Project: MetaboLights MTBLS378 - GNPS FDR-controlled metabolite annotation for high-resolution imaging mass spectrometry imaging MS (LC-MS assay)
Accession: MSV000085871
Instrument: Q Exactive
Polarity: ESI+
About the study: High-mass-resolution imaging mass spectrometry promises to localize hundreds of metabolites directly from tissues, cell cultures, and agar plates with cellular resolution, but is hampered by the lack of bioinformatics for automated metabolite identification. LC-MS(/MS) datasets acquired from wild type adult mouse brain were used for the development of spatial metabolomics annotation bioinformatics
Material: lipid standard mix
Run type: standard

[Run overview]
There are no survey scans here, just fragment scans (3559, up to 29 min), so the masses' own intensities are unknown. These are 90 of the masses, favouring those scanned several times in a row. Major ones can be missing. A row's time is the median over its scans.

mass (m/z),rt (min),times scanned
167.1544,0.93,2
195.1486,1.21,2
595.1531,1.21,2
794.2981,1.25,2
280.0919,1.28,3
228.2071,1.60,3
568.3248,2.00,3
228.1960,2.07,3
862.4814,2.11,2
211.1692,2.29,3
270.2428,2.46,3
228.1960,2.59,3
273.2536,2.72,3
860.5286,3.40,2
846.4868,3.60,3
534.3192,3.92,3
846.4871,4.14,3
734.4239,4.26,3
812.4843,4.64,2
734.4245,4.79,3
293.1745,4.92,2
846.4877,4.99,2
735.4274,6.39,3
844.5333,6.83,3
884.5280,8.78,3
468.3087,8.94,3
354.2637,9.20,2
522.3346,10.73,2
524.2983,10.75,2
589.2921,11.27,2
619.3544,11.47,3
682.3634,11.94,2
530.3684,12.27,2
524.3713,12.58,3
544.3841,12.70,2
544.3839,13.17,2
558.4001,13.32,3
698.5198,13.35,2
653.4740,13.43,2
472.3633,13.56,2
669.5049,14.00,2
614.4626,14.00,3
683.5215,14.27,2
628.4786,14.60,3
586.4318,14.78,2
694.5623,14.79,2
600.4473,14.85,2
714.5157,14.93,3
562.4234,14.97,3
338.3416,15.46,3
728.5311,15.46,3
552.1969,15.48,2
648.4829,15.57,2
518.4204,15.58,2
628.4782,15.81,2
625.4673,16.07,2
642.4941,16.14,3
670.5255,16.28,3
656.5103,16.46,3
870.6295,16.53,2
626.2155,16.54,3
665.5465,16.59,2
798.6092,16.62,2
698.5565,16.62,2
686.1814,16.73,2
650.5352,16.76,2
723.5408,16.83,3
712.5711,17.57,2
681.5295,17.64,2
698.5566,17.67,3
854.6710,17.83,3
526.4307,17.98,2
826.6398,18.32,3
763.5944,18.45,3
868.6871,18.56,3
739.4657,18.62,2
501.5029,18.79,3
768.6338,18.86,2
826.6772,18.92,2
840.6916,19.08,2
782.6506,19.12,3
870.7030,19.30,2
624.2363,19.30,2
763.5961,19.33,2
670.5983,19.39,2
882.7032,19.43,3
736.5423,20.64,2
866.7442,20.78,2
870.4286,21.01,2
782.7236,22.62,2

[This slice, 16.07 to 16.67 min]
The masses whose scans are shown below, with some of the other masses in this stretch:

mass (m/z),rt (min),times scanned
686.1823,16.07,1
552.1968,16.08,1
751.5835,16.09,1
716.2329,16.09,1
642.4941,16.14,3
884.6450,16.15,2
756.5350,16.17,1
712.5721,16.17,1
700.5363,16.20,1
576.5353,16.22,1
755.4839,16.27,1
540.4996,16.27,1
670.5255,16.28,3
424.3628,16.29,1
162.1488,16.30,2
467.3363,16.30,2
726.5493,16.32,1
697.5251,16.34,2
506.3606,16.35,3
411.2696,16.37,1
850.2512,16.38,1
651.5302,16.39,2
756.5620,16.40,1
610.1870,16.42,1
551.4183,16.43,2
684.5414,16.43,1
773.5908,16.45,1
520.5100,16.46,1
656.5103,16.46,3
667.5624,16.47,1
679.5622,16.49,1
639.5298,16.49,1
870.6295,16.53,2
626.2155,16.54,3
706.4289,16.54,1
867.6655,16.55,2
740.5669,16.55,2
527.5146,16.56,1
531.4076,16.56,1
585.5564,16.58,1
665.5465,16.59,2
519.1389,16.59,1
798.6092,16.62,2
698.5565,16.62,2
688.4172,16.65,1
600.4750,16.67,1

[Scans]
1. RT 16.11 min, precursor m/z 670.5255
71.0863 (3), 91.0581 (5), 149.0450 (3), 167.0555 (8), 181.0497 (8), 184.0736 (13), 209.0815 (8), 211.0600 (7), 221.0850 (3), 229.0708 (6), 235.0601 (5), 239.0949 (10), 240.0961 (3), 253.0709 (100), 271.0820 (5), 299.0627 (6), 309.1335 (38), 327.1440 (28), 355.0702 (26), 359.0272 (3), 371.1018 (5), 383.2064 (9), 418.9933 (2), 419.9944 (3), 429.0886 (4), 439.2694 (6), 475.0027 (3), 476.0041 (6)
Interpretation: Best ion formula, uncertain: C38H72NO8+. This scan alone may not settle the call. (p = 0.69).
Fragment ions:
  167.0555 C5H11O6+
  181.0497 C9H9O4+
  209.0815 C11H13O4+
  211.0600 C10H11O5+
  229.0708 C10H13O6+
  235.0601 C12H11O5+
  253.0709 C12H13O6+
  271.0820 C12H15O7+
  309.1335 C16H21O6+
  327.1440 C16H23O7+

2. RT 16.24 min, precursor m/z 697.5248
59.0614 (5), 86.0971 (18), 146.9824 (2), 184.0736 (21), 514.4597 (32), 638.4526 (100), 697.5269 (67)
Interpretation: [M+Na]+ of SM 32:1;O2, C37H75N2O6P. (p = 0.91).
Fragment ions:
  59.0614 C2H7N2+
  86.0971 C5H12N+
  514.4597 C32H61NNaO2+
  638.4526 C34H66NNaO6P+ (loss of C3H9N)
  697.5269 precursor

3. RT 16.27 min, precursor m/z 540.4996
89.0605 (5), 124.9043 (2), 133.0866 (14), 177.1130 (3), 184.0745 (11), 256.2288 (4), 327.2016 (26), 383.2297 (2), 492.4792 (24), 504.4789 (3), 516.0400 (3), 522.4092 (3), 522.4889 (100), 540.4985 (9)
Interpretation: Ion formula C33H66NO4+; adduct and structure open. (p = 1.00).
Fragment ions:
  492.4792 C32H62NO2+ (loss of CH4O2)
  522.4889 C33H64NO3+ (loss of H2O)
  540.4985 precursor

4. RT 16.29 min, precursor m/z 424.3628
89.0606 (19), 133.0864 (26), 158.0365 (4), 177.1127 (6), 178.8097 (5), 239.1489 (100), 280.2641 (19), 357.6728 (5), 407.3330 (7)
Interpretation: Likely Laureth-5, CCCCCCCCCCCCOCCOCCOCCOCCOCCO or a close isomer (C22H46O6, [M+NH4]+). (p = 0.75).
Structure candidates for C22H46O6 [M+NH4]+, most likely first:
  Laureth-5, CCCCCCCCCCCCOCCOCCOCCOCCOCCO, p=17%
  CCCCCCCCCCC(C)OCCOCCOCCOCCOCCO, p=17%
  something else, p=66%
Fragment ions:
  239.1489 C10H23O6+

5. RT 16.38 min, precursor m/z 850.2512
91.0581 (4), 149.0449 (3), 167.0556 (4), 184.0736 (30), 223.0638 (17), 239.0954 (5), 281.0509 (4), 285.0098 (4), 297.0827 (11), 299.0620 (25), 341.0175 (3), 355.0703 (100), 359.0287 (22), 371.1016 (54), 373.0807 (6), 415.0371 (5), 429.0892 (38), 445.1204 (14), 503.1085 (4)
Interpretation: Reads as siloxane background ion. (p = 0.95)

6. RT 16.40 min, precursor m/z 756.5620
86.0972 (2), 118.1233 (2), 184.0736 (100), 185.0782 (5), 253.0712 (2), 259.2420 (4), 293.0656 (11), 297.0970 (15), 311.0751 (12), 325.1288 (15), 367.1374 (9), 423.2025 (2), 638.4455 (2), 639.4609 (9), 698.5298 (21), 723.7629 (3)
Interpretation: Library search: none. Ranked ion formulas (unconfirmed): C40H79NNaO10+, score 0.10.

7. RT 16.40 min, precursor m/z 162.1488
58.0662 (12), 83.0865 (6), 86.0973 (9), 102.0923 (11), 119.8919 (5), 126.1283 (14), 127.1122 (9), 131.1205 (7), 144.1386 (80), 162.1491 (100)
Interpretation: Ion formula C8H20NO2+; adduct and structure open. (p = 0.99).
Fragment ions:
  58.0662 C3H8N+
  83.0865 C6H11+
  86.0973 C5H12N+ (loss of C3H8O2)
  102.0923 C5H12NO+ (loss of C3H8O)
  126.1283 C8H16N+ (loss of 2 H2O)
  127.1122 C8H15O+ (loss of H2O + NH3)
  144.1386 C8H18NO+ (loss of H2O)
  162.1491 precursor

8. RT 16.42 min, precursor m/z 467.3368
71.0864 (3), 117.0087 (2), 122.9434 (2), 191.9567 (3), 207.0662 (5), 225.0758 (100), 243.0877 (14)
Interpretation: Best ion formula, uncertain: C27H47O6+. (p = 0.88).
Structure candidates for C27H46O6 [M+H]+, most likely first:
  bis(2-ethylhexyl) 3-(1,4-dioxin-2-ylmethyl)hexanedioate, CCCCC(CC)COC(=O)CCC(CC(=O)OCC(CC)CCCC)CC1=COC=CO1, p=17%
  something else, p=83%
Fragment ions:
  207.0662 C11H11O4+
  225.0758 C11H13O5+
  243.0877 C11H15O6+

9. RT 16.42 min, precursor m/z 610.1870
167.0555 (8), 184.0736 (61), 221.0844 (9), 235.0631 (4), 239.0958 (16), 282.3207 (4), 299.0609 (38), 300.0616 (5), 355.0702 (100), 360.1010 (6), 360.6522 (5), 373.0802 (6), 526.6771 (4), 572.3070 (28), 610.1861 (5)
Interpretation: Reads as siloxane background ion. (p = 0.95)

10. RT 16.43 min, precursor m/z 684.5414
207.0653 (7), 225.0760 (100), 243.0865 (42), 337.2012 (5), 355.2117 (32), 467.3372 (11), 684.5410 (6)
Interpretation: Ion C39H74NO8+, likely [M+NH4]+ of C39H70O8; structure open. (p = 0.76).
Fragment ions:
  207.0653 C11H11O4+
  225.0760 C11H13O5+
  243.0865 C11H15O6+
  337.2012 C19H29O5+
  355.2117 C19H31O6+
  467.3372 C27H47O6+
  684.5410 precursor

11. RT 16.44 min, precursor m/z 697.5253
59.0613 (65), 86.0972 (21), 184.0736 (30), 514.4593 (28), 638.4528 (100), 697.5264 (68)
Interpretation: Likely the lipid SM 32:1;O2 (C37H75N2O6P, [M+Na]+). This scan alone may not settle the call. (p = 0.83).
Fragment ions:
  59.0613 C2H7N2+
  86.0972 C5H12N+
  514.4593 C32H61NNaO2+
  638.4528 C34H66NNaO6P+ (loss of C3H9N)
  697.5264 precursor

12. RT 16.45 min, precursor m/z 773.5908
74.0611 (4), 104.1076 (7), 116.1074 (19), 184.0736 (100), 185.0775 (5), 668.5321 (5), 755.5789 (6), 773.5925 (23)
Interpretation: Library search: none. No confident formula. By mass alone: 116.1074 C6H14NO+, 104.1076 C5H14NO+.

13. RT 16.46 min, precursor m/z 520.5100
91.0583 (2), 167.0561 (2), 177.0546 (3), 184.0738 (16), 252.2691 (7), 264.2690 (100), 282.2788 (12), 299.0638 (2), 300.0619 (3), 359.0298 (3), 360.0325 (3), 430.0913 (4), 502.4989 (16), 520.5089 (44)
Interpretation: The fragments point to ceramide: Cer 18:1;O2/16:0, C34H67NO3, [M+H-H2O]+. Double-bond positions are not determined.
Fragment ions:
  252.2691 C17H34N+
  264.2690 C18H34N+
  282.2788 C18H36NO+
  502.4989 C34H64NO+ (loss of H2O)
  520.5089 precursor

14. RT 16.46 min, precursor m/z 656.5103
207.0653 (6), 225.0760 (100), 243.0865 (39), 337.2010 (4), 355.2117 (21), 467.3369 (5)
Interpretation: Ion C37H70NO8+, likely [M+NH4]+ of C37H66O8; structure open. (p = 0.78).
Fragment ions:
  207.0653 C11H11O4+
  225.0760 C11H13O5+
  243.0865 C11H15O6+
  337.2010 C19H29O5+
  355.2117 C19H31O6+
  467.3369 C27H47O6+

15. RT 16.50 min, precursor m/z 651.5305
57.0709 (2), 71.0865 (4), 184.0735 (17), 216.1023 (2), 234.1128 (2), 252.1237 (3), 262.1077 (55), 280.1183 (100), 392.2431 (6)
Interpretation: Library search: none. Ranked ion formulas (unconfirmed): C38H71N2O6+, score 0.54. Under C38H71N2O6+: assigned product ions: 280.1183 C14H18NO5+, 262.1077 C14H16NO4+, 71.0865 C5H11+.

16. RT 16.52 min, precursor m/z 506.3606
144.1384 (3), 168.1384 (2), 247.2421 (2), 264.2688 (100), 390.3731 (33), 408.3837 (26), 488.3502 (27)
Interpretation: Likely the lipid CerP 26:1;O2 (C26H52NO6P, [M+H]+). (p = 0.79).
Fragment ions:
  264.2688 C18H34N+
  408.3837 C26H50NO2+ (loss of H3PO4)
  488.3502 C26H51NO5P+ (loss of H2O)

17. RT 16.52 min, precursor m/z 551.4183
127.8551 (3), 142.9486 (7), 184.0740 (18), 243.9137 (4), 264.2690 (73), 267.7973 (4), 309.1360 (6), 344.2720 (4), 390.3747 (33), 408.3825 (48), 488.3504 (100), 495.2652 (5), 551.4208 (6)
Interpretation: Best ion formula, uncertain: C28H60N2O6P+. (p = 0.67).
Structure candidates for C28H56NO6P [M+NH4]+, most likely first:
  CCCCCCCCCCCCCC=CC(O)C(COP(=O)(O)OCC)NC(=O)CCCCCCC (in silico), p=9%
  something else, p=91%
Fragment ions:
  264.2690 C18H34N+
  390.3747 C26H48NO+
  488.3504 C26H51NO5P+
  551.4208 precursor

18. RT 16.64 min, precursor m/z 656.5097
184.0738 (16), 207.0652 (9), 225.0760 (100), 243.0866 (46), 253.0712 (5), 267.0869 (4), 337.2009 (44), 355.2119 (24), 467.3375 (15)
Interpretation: Ion C37H70NO8+, likely [M+NH4]+ of C37H66O8; structure open. (p = 0.78).
Fragment ions:
  207.0652 C11H11O4+
  225.0760 C11H13O5+
  243.0866 C11H15O6+
  253.0712 C12H13O6+
  337.2009 C19H29O5+
  355.2119 C19H31O6+
  467.3375 C27H47O6+

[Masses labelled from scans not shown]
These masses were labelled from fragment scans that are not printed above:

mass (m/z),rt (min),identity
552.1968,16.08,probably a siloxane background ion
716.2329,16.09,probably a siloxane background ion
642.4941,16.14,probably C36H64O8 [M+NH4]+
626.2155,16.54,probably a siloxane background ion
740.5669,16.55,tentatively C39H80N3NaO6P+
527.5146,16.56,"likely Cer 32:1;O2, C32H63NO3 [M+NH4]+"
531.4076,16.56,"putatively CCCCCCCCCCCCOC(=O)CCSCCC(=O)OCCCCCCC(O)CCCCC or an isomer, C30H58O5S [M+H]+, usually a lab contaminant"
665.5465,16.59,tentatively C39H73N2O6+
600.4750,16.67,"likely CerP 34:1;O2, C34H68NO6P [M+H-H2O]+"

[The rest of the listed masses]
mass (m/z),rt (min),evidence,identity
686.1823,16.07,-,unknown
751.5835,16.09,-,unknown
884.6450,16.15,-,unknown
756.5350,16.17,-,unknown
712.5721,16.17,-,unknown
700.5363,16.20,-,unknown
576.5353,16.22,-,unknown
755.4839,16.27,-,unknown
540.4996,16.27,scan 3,C33H66NO4+
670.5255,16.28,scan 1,tentatively C38H72NO8+
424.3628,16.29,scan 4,"likely Laureth-5 or an isomer, C22H46O6 [M+NH4]+, usually a lab contaminant"
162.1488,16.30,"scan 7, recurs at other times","C8H20NO2+ (perhaps background, or a peak's tail)"
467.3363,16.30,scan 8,tentatively C27H47O6+
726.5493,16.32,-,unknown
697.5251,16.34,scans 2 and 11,"SM 32:1;O2, C37H75N2O6P [M+Na]+"
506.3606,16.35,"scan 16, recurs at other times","likely CerP 26:1;O2, C26H52NO6P [M+H]+, often an added standard (perhaps background, or a peak's tail)"
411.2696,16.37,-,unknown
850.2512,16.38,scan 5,probably a siloxane background ion
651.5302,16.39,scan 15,unknown
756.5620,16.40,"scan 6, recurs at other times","unknown (perhaps background, or a peak's tail)"
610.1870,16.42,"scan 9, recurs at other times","probably a siloxane background ion (perhaps background, or a peak's tail)"
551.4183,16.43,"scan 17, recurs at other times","tentatively C28H60N2O6P+ (perhaps background, or a peak's tail)"
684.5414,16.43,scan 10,probably C39H70O8 [M+NH4]+
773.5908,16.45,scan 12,unknown
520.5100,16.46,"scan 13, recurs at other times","Cer 18:1;O2/16:0, C34H67NO3 [M+H-H2O]+ (perhaps background, or a peak's tail)"
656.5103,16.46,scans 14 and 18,probably C37H66O8 [M+NH4]+
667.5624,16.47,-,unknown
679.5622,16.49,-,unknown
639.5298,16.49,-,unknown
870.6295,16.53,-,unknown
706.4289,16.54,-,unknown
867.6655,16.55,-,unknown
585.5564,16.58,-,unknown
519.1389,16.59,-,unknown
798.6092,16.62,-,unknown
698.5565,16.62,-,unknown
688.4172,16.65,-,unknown